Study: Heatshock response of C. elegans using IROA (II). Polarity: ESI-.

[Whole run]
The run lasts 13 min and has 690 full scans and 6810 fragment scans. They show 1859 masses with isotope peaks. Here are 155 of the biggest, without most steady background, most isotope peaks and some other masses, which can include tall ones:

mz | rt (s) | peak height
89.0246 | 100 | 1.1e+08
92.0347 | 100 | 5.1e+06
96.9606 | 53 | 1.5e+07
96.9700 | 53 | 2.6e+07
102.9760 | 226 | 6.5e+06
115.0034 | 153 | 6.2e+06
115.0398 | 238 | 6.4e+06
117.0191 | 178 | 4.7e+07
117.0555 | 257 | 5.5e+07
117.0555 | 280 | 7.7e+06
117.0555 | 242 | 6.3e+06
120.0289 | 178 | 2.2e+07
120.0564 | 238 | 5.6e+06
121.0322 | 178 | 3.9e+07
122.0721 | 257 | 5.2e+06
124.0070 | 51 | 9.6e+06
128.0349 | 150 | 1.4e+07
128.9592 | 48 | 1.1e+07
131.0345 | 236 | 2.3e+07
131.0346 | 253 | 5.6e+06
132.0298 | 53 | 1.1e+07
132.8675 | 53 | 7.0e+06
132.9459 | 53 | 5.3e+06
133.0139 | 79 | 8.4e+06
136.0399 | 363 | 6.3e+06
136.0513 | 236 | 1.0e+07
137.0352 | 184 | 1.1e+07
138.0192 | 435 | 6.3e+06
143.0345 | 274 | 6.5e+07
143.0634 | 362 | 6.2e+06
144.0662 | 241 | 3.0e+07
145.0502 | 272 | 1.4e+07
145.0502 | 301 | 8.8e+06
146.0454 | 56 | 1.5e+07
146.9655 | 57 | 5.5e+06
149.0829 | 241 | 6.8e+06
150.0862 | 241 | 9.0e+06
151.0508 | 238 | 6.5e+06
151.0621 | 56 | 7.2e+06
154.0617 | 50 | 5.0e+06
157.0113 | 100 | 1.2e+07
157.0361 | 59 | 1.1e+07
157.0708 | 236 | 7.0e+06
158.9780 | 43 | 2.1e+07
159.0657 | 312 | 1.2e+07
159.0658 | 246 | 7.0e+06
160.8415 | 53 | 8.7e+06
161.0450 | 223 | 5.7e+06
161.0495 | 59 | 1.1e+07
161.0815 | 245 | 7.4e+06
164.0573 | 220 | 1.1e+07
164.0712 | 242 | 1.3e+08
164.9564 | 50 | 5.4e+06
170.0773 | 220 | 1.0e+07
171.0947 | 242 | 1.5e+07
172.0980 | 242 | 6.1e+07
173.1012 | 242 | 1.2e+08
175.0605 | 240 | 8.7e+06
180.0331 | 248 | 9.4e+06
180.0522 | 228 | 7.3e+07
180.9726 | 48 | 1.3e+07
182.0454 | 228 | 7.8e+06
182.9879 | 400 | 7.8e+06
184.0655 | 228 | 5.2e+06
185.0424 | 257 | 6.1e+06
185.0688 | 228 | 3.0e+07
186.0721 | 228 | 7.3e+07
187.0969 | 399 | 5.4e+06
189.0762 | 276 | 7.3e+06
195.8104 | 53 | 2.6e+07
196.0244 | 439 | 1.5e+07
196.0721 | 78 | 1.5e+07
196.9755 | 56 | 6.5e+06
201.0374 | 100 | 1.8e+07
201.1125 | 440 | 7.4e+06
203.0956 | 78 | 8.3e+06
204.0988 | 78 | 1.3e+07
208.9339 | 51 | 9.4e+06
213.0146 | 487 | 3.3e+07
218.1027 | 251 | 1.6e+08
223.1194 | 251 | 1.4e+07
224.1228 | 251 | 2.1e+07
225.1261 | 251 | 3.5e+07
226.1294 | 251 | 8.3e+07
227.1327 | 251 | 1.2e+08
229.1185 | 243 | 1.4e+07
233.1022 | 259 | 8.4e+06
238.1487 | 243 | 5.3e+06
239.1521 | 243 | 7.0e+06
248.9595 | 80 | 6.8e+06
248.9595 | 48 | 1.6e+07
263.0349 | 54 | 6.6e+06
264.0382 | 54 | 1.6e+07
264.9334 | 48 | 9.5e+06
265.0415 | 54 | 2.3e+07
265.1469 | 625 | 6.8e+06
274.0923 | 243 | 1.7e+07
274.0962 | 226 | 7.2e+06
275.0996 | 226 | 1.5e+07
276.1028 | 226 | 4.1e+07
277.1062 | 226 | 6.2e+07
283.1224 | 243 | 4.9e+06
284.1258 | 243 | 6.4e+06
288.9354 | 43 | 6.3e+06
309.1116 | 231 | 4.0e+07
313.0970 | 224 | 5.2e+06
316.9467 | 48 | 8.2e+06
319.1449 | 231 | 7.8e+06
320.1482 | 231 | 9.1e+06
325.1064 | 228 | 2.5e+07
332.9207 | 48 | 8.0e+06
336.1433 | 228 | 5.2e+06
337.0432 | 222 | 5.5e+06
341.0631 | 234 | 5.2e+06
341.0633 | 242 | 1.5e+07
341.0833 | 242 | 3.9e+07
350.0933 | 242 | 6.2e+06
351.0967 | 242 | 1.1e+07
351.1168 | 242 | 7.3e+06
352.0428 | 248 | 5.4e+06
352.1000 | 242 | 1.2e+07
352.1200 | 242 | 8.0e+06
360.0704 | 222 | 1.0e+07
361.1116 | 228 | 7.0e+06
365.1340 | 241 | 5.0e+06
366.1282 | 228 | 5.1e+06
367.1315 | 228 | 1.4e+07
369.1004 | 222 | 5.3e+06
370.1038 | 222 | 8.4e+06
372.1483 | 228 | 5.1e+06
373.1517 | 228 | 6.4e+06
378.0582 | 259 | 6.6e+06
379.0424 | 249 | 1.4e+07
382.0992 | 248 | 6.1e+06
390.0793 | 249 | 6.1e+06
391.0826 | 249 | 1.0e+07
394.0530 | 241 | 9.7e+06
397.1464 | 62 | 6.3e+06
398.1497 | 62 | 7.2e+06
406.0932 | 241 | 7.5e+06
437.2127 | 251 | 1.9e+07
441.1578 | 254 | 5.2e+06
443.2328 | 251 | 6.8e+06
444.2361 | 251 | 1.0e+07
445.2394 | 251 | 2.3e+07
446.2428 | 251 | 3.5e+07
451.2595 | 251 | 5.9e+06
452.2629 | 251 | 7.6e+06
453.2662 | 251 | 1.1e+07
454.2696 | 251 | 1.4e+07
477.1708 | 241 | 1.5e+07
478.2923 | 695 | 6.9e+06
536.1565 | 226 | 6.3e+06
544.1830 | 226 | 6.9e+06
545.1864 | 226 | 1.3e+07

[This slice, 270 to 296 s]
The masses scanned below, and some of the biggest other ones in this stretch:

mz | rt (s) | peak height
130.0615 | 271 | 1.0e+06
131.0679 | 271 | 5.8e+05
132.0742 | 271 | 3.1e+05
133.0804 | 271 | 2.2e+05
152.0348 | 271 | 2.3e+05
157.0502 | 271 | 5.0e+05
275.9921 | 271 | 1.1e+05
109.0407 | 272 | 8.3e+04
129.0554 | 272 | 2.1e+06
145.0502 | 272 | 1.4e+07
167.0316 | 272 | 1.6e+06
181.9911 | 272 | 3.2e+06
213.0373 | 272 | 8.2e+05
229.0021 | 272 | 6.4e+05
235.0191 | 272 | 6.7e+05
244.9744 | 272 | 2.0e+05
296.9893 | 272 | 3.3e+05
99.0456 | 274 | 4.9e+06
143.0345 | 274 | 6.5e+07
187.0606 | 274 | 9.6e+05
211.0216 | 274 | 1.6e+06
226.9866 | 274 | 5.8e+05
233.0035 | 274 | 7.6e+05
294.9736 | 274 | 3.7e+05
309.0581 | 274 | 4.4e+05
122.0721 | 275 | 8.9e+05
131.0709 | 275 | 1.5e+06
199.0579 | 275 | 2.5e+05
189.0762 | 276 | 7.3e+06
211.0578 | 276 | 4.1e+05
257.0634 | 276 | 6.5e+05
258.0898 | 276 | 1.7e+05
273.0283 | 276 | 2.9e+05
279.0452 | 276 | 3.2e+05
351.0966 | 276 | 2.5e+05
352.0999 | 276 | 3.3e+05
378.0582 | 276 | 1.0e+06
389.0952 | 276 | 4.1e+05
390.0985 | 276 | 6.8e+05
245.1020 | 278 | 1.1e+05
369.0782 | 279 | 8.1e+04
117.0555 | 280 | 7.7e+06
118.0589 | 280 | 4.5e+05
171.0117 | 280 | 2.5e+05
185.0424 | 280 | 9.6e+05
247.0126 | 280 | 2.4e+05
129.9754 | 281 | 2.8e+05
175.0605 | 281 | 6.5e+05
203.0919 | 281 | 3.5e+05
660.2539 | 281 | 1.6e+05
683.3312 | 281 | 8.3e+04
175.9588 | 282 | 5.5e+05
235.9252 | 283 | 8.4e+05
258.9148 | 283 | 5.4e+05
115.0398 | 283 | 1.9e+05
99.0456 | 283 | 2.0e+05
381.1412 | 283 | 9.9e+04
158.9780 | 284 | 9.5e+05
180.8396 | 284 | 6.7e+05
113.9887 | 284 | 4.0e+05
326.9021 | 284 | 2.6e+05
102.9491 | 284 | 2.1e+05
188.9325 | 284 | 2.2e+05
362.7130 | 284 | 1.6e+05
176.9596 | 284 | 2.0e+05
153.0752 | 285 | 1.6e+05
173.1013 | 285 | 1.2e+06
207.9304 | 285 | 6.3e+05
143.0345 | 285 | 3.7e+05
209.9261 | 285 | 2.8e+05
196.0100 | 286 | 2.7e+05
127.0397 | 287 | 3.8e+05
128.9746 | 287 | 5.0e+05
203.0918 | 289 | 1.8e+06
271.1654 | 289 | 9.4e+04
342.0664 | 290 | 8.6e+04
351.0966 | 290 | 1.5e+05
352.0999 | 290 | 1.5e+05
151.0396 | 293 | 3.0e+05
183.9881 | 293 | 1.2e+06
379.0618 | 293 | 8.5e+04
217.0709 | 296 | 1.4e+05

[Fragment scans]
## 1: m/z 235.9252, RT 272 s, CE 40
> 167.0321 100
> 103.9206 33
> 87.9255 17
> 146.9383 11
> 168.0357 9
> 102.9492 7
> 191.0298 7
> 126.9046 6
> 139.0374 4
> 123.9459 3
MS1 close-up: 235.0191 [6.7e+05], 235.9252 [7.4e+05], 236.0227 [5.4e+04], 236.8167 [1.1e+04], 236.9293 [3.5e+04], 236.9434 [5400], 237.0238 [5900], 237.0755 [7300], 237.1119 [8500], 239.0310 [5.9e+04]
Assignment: Likely inorganic or metal-containing ion. A better scan would help confirm this. Estimated probability 0.78.

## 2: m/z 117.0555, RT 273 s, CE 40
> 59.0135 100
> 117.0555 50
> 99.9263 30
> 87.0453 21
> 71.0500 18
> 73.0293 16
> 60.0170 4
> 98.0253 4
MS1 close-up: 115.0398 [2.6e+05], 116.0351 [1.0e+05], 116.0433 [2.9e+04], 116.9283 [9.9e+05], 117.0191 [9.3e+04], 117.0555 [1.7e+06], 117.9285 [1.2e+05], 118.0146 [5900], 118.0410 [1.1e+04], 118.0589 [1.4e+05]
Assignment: Composition C5H9O3-; not identified further. Estimated probability 1.00. Class: Fatty Acyls.
Fragment ions:
  117.0555: precursor
  87.0453: C4H7O2- loss of CH2O
  73.0293: C3H5O2- loss of C2H4O
  71.0500: C4H7O- loss of CH2O2
  59.0135: C2H3O2- loss of C3H6O

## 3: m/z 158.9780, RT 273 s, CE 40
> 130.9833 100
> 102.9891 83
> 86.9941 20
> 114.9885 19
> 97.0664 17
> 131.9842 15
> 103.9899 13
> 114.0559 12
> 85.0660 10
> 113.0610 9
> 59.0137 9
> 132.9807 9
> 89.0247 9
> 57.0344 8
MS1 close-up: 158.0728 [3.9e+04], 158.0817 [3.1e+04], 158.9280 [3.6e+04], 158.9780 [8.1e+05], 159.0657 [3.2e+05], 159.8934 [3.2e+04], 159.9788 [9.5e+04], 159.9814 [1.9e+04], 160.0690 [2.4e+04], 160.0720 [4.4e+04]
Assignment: Precursor loses CO to 130.9833, CO2 to 114.9885.

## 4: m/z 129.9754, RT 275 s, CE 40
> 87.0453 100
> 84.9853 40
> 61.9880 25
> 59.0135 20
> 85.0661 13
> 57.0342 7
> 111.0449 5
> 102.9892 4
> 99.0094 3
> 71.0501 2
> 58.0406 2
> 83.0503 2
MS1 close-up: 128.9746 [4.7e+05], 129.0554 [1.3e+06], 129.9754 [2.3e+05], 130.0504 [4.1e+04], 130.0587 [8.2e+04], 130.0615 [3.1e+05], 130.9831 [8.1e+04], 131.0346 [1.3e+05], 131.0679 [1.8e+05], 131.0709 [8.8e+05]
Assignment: Unassigned. The spectrum may be mixed.

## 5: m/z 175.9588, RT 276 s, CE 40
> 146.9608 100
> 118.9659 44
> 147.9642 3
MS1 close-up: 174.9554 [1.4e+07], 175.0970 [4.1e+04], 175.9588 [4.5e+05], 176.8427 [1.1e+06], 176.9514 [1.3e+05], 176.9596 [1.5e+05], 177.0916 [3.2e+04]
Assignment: Likely inorganic or metal-containing ion. Estimated probability 0.80.

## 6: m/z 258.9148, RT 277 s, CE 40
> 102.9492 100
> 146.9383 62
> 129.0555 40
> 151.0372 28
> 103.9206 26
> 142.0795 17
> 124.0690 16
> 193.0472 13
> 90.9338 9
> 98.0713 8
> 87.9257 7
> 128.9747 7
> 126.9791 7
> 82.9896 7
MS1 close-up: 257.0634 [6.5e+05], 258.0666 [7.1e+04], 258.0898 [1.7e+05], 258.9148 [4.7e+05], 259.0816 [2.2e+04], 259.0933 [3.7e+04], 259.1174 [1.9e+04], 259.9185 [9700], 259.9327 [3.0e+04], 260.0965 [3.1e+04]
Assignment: Likely inorganic or metal-containing ion. Estimated probability 0.80.

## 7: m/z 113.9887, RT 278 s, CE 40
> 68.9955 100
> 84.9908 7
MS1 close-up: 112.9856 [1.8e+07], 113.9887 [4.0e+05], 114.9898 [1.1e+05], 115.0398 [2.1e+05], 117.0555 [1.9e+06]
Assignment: [M-H]- of C2HF3O2, probably Trifluoroacetic acid, O=C(O)C(F)(F)F. Estimated probability 0.77. Class: Carboxylic acids and derivatives. The selected precursor is its M+1 isotope peak.

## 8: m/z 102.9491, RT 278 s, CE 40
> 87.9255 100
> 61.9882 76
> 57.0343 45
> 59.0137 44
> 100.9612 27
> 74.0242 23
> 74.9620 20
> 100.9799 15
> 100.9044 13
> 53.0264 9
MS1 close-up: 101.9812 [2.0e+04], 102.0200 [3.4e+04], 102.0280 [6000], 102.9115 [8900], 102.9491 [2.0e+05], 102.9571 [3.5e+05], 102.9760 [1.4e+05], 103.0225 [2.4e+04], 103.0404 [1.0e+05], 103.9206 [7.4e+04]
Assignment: Unassigned. The spectrum may be mixed.

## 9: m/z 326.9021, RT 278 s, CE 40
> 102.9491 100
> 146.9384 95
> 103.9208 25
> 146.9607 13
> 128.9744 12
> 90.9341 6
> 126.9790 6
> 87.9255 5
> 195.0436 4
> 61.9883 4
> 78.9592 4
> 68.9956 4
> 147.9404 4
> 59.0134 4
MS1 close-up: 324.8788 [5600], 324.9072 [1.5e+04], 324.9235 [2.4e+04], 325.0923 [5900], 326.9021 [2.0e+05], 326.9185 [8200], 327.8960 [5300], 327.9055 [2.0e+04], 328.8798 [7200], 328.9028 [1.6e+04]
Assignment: Likely inorganic or metal-containing ion. Estimated probability 0.80.

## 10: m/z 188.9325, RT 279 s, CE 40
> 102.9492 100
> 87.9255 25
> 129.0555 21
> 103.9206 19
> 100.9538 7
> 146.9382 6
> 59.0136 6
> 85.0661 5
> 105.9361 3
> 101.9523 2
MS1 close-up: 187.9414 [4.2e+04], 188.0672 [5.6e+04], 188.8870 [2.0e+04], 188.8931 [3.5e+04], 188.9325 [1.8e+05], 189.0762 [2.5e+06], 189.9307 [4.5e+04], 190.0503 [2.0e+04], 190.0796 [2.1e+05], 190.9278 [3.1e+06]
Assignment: Likely inorganic or metal-containing ion. Estimated probability 0.80. The spectrum may be mixed.

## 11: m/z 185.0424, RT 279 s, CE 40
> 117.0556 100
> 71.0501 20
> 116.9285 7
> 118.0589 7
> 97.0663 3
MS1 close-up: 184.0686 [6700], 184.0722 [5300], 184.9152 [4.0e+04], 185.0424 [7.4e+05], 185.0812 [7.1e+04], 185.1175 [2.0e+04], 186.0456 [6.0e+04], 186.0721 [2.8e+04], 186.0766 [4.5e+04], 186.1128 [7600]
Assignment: C6H10NaO5-; most likely C5H10O3 as [M-H+HCOONa]-. No structure assigned. This ion alone may not settle the call. Estimated probability 0.92.
Fragment ions:
  117.0556: C5H9O3- loss of CHNaO2
  71.0501: C4H7O-

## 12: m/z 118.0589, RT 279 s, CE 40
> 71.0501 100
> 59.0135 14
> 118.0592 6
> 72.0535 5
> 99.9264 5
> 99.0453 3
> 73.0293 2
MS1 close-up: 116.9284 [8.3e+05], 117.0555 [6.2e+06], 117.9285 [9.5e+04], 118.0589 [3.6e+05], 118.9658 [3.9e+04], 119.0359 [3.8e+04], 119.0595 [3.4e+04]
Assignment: Not annotated.

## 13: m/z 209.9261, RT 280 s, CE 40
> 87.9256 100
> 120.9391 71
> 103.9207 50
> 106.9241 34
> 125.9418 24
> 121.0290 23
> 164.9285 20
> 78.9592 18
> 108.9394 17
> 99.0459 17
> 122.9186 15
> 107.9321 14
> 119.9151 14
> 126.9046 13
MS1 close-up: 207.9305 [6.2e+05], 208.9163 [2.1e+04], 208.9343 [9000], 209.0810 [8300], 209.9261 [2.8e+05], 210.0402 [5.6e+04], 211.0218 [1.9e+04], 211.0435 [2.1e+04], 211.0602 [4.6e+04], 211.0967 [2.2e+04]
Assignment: Likely inorganic or metal-containing ion. Estimated probability 0.80.

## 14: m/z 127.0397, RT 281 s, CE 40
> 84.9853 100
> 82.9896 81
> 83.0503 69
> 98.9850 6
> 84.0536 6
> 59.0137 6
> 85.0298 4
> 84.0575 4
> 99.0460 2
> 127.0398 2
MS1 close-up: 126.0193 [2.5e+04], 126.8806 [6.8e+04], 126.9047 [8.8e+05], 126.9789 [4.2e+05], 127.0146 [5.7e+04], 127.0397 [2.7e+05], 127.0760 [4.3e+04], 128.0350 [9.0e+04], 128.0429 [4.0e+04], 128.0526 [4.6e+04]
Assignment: Best ion formula, uncertain: C6H7O3-. The spectrum may be mixed.

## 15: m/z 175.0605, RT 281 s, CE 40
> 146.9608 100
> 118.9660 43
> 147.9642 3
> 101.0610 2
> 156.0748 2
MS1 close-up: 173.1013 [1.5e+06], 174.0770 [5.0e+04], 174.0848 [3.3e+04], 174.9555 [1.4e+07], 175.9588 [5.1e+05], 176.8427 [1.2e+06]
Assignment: Composition C7H11O5-; not identified further. A better scan would help confirm this. Much of the strong signal is not assigned to this ion. The spectrum may be mixed.

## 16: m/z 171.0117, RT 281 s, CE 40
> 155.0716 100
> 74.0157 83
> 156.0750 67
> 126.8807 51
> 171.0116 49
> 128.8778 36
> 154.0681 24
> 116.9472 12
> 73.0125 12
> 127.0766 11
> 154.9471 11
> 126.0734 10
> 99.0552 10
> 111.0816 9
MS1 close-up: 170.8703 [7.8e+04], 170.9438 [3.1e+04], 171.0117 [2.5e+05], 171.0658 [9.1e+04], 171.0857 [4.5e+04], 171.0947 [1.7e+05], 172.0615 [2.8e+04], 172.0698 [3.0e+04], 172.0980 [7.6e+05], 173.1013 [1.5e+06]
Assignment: Composition C7H7O3S-; not identified further. A better scan would help confirm this. Much of the strong signal is not assigned to this ion. The spectrum may be mixed.

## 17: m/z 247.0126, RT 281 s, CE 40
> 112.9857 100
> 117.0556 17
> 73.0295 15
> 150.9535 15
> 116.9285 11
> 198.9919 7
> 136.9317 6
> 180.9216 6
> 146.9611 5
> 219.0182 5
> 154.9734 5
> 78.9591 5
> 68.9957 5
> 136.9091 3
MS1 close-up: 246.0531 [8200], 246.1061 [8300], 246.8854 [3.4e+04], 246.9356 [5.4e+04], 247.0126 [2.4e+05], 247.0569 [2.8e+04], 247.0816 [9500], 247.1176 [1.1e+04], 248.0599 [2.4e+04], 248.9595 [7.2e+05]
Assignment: Likely inorganic or metal-containing ion. Estimated probability 0.65.

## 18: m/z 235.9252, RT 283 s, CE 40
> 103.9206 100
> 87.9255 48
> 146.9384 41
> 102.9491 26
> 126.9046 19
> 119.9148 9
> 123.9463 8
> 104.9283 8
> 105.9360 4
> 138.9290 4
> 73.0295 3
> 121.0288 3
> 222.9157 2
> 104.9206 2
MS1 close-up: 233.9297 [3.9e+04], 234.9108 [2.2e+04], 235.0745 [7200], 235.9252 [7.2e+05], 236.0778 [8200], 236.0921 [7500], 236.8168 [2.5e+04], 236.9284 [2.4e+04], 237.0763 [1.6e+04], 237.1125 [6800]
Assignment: Likely inorganic or metal-containing ion. Estimated probability 0.80.

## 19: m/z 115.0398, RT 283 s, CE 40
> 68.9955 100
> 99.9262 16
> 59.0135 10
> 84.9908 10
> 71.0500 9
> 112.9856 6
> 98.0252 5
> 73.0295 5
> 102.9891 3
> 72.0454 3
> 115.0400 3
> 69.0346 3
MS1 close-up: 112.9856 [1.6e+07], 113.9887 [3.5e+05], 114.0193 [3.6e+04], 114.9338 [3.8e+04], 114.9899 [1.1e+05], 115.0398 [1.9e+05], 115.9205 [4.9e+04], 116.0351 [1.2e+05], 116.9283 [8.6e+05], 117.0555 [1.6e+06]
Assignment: Composition C5H7O3-; not identified further. Much of the strong signal is not assigned to this ion. The spectrum may be mixed.

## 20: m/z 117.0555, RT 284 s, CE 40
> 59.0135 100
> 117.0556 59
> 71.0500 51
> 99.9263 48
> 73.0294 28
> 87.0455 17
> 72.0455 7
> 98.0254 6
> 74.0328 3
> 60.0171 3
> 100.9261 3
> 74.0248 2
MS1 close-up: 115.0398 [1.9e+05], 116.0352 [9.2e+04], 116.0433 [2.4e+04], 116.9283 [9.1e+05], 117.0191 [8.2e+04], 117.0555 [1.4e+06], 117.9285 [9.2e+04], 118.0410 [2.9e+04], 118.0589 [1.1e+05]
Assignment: Elutes with scan 11, and together they fit one molecule, C5H10O3, as [M-H+HCOONa]- there and [M-H]- here. The ion is then C5H9O3-.
Fragment ions:
  117.0556: precursor
  87.0455: C4H7O2- loss of CH2O
  73.0294: C3H5O2- loss of C2H4O
  71.0500: C4H7O- loss of CH2O2
  59.0135: C2H3O2- loss of C3H6O

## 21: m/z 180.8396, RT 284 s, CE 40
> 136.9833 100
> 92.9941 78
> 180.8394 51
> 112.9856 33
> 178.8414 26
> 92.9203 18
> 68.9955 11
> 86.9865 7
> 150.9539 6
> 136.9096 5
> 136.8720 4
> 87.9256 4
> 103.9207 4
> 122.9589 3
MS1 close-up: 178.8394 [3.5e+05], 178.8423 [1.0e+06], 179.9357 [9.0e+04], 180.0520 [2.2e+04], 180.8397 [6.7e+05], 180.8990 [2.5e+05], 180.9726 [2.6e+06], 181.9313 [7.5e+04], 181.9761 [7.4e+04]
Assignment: Likely inorganic or metal-containing ion. Estimated probability 0.80. The spectrum may be mixed.

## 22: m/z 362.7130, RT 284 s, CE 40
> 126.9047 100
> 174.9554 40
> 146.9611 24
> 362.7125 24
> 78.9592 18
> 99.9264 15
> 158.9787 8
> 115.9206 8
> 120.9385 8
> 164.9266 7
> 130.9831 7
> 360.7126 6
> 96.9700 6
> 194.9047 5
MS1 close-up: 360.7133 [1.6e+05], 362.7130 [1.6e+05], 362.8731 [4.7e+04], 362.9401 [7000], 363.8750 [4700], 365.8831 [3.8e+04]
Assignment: Likely inorganic or metal-containing ion. Estimated probability 0.80.

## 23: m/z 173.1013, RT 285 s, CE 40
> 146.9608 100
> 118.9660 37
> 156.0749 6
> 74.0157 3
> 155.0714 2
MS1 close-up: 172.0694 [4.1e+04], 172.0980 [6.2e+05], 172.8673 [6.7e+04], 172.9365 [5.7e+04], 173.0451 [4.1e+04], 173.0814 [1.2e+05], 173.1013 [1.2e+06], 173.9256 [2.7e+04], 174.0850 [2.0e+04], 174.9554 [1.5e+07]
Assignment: Likely inorganic or metal-containing ion. Estimated probability 0.80.

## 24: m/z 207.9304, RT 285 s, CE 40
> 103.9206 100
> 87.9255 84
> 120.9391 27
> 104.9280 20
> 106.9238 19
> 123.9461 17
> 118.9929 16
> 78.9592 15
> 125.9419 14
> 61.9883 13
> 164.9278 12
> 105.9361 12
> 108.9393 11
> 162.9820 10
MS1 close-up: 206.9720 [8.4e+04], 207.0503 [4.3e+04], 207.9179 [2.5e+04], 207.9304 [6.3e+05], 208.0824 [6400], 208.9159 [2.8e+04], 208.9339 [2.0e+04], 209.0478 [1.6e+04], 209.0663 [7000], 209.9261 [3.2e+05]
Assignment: Likely inorganic or metal-containing ion. Estimated probability 0.80.

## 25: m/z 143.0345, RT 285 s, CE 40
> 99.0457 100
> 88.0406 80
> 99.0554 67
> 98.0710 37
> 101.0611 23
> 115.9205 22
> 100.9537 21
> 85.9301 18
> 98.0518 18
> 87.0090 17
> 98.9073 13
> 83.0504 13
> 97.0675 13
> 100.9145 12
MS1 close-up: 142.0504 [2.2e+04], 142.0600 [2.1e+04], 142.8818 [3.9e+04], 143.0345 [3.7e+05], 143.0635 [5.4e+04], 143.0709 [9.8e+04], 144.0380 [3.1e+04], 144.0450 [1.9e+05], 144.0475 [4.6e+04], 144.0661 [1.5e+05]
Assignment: C6H7O4-; most likely C6H8O4 as [M-H]-. No structure assigned. Much of the strong signal is not assigned to this ion.

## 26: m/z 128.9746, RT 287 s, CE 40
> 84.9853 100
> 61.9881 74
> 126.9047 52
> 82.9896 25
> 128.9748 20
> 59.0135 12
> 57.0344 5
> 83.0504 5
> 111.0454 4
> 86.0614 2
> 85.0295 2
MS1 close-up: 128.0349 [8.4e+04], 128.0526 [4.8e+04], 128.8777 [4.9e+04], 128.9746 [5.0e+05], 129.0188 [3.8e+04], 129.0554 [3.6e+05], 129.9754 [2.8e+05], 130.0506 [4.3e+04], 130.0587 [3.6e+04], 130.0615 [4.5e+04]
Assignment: Precursor loses CO2 to 84.9853. The spectrum may be mixed.

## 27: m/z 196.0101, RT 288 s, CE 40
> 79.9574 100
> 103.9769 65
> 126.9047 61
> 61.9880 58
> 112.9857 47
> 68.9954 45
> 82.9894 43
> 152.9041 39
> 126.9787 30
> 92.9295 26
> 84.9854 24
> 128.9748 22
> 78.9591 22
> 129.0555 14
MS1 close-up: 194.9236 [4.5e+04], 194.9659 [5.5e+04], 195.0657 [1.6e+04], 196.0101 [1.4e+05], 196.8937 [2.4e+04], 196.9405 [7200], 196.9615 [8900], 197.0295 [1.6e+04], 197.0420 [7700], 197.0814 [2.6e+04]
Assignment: Likely inorganic or metal-containing ion. Estimated probability 0.65.

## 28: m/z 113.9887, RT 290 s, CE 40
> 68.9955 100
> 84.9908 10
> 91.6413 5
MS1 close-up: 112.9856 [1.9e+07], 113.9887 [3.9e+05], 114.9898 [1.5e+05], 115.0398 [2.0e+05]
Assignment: [M-H]- of C2HF3O2, probably Trifluoroacetic acid, O=C(O)C(F)(F)F. The selected precursor is its M+1 isotope peak. Estimated probability 0.75.

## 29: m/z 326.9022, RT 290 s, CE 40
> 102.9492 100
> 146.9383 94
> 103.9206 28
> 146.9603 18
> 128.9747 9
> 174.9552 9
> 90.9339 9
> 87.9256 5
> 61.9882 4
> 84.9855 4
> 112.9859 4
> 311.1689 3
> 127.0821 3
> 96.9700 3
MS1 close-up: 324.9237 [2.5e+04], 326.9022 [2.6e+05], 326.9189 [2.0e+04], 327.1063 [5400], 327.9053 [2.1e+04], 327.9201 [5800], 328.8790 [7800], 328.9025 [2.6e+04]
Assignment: Likely inorganic or metal-containing ion. Estimated probability 0.80.

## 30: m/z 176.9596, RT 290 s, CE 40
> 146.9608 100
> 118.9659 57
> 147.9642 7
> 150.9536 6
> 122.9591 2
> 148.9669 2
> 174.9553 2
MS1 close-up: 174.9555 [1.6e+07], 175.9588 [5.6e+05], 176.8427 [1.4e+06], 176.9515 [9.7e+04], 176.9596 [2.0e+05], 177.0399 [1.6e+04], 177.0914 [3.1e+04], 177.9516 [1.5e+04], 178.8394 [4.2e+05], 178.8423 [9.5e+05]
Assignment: Likely inorganic or metal-containing ion. Estimated probability 0.80. The spectrum may be mixed.

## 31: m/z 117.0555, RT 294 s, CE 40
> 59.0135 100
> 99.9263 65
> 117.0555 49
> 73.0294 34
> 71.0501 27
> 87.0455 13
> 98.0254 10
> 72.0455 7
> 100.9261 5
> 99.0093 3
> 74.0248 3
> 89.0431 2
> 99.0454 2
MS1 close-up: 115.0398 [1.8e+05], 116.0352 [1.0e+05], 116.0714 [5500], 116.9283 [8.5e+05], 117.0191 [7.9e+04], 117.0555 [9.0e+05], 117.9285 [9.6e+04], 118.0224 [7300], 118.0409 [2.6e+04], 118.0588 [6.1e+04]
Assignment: This mass peaks at the same time as that of scan 11, and together they fit one molecule, C5H10O3, as [M-H+HCOONa]- there and [M-H]- here. That would make the ion C5H9O3-.
Fragment ions:
  117.0555: precursor
  87.0455: C4H7O2- loss of CH2O
  73.0294: C3H5O2- loss of C2H4O
  71.0501: C4H7O- loss of CH2O2
  59.0135: C2H3O2- loss of C3H6O

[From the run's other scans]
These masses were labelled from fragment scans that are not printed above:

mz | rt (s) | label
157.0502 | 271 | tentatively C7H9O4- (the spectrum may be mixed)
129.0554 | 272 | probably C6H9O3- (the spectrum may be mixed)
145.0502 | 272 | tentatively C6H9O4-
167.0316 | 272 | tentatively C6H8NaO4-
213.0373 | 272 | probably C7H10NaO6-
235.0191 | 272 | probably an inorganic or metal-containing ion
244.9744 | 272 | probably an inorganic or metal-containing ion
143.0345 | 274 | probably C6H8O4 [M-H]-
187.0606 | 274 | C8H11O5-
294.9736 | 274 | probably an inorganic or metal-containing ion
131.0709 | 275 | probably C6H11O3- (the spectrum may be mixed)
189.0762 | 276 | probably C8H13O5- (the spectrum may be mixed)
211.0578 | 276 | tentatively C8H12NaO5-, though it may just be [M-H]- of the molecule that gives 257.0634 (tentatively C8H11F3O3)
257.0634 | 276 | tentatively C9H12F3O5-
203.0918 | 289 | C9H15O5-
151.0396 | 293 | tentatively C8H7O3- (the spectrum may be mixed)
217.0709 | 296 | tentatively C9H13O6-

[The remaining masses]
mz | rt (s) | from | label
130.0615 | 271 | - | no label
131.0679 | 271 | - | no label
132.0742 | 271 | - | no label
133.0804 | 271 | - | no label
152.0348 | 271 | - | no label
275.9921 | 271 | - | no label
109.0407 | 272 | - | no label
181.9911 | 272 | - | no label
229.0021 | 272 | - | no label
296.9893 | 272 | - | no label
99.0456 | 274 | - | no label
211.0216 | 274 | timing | probably [M-H+HCOONa]- of the molecule that gives 143.0345 (C6H8O4)
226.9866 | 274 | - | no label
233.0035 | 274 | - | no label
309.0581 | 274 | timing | probably [2M+Na-2H]- of the molecule that gives 143.0345 (C6H8O4)
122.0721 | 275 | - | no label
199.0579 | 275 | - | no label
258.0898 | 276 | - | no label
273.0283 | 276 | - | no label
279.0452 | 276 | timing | probably [M-H+HCOONa]- of the molecule that gives 257.0634 (tentatively C8H11F3O3)
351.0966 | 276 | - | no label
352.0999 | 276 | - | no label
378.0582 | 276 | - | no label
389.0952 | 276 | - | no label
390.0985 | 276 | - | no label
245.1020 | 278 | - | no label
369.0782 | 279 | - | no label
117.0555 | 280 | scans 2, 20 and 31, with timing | probably [M-H]- of the molecule that gives 185.0424 (C5H10O3)
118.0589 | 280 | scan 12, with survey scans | probably an isotope peak of 117.0555
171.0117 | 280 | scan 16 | probably C7H7O3S- (the spectrum may be mixed)
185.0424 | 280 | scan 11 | probably C5H10O3 [M-H+HCOONa]-
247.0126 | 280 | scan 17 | probably an inorganic or metal-containing ion
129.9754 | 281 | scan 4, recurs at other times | no label (perhaps background, or a peak's tail)
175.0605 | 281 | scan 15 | probably C7H11O5- (the spectrum may be mixed)
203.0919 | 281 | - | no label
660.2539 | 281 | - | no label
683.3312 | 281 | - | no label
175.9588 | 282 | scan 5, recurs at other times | probably an inorganic or metal-containing ion (perhaps background, or a peak's tail)
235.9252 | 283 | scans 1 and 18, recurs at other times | probably an inorganic or metal-containing ion (perhaps background, or a peak's tail)
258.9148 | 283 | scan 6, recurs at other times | probably an inorganic or metal-containing ion (perhaps background, or a peak's tail)
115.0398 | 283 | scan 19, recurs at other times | probably C5H7O3- (the spectrum may be mixed) (perhaps background, or a peak's tail)
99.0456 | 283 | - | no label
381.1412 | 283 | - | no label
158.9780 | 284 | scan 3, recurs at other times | no label (perhaps background, or a peak's tail)
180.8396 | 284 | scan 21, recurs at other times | probably an inorganic or metal-containing ion (perhaps background, or a peak's tail)
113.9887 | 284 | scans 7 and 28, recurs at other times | perhaps an isotope peak of C2F3O2- (perhaps background, or a peak's tail)
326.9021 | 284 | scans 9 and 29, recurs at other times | probably an inorganic or metal-containing ion (perhaps background, or a peak's tail)
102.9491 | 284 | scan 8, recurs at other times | no label (perhaps background, or a peak's tail)
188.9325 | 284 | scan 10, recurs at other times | probably an inorganic or metal-containing ion (perhaps background, or a peak's tail)
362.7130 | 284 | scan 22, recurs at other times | probably an inorganic or metal-containing ion (perhaps background, or a peak's tail)
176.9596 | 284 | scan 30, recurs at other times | probably an inorganic or metal-containing ion (perhaps background, or a peak's tail)
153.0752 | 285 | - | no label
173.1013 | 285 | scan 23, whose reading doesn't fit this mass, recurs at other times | no label (perhaps background, or a peak's tail)
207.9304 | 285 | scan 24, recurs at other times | probably an inorganic or metal-containing ion (perhaps background, or a peak's tail)
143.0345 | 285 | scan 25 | probably C6H8O4 [M-H]- (the spectrum may be mixed)
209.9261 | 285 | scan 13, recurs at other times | probably an inorganic or metal-containing ion (perhaps background, or a peak's tail)
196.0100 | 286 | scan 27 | probably an inorganic or metal-containing ion
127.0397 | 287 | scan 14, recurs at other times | tentatively C6H7O3- (the spectrum may be mixed) (perhaps background, or a peak's tail)
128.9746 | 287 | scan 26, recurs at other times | no label (perhaps background, or a peak's tail)
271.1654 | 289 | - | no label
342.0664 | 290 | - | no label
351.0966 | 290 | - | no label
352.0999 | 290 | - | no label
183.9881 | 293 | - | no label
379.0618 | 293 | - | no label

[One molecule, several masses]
- At 274 s, 3 masses probably come from one molecule, C6H8O4: 143.0345 [M-H]-, 211.0216 [M-H+HCOONa]- and 309.0581 [2M+Na-2H]-.
- At 276 s, 2 masses probably come from one molecule, C8H11F3O3: 257.0634 [M+HCOO]- and 279.0452 [M-H+HCOONa]-.
- At 280 s, 2 masses probably come from one molecule, C5H10O3: 185.0424 [M-H+HCOONa]- and 117.0555 [M-H]-.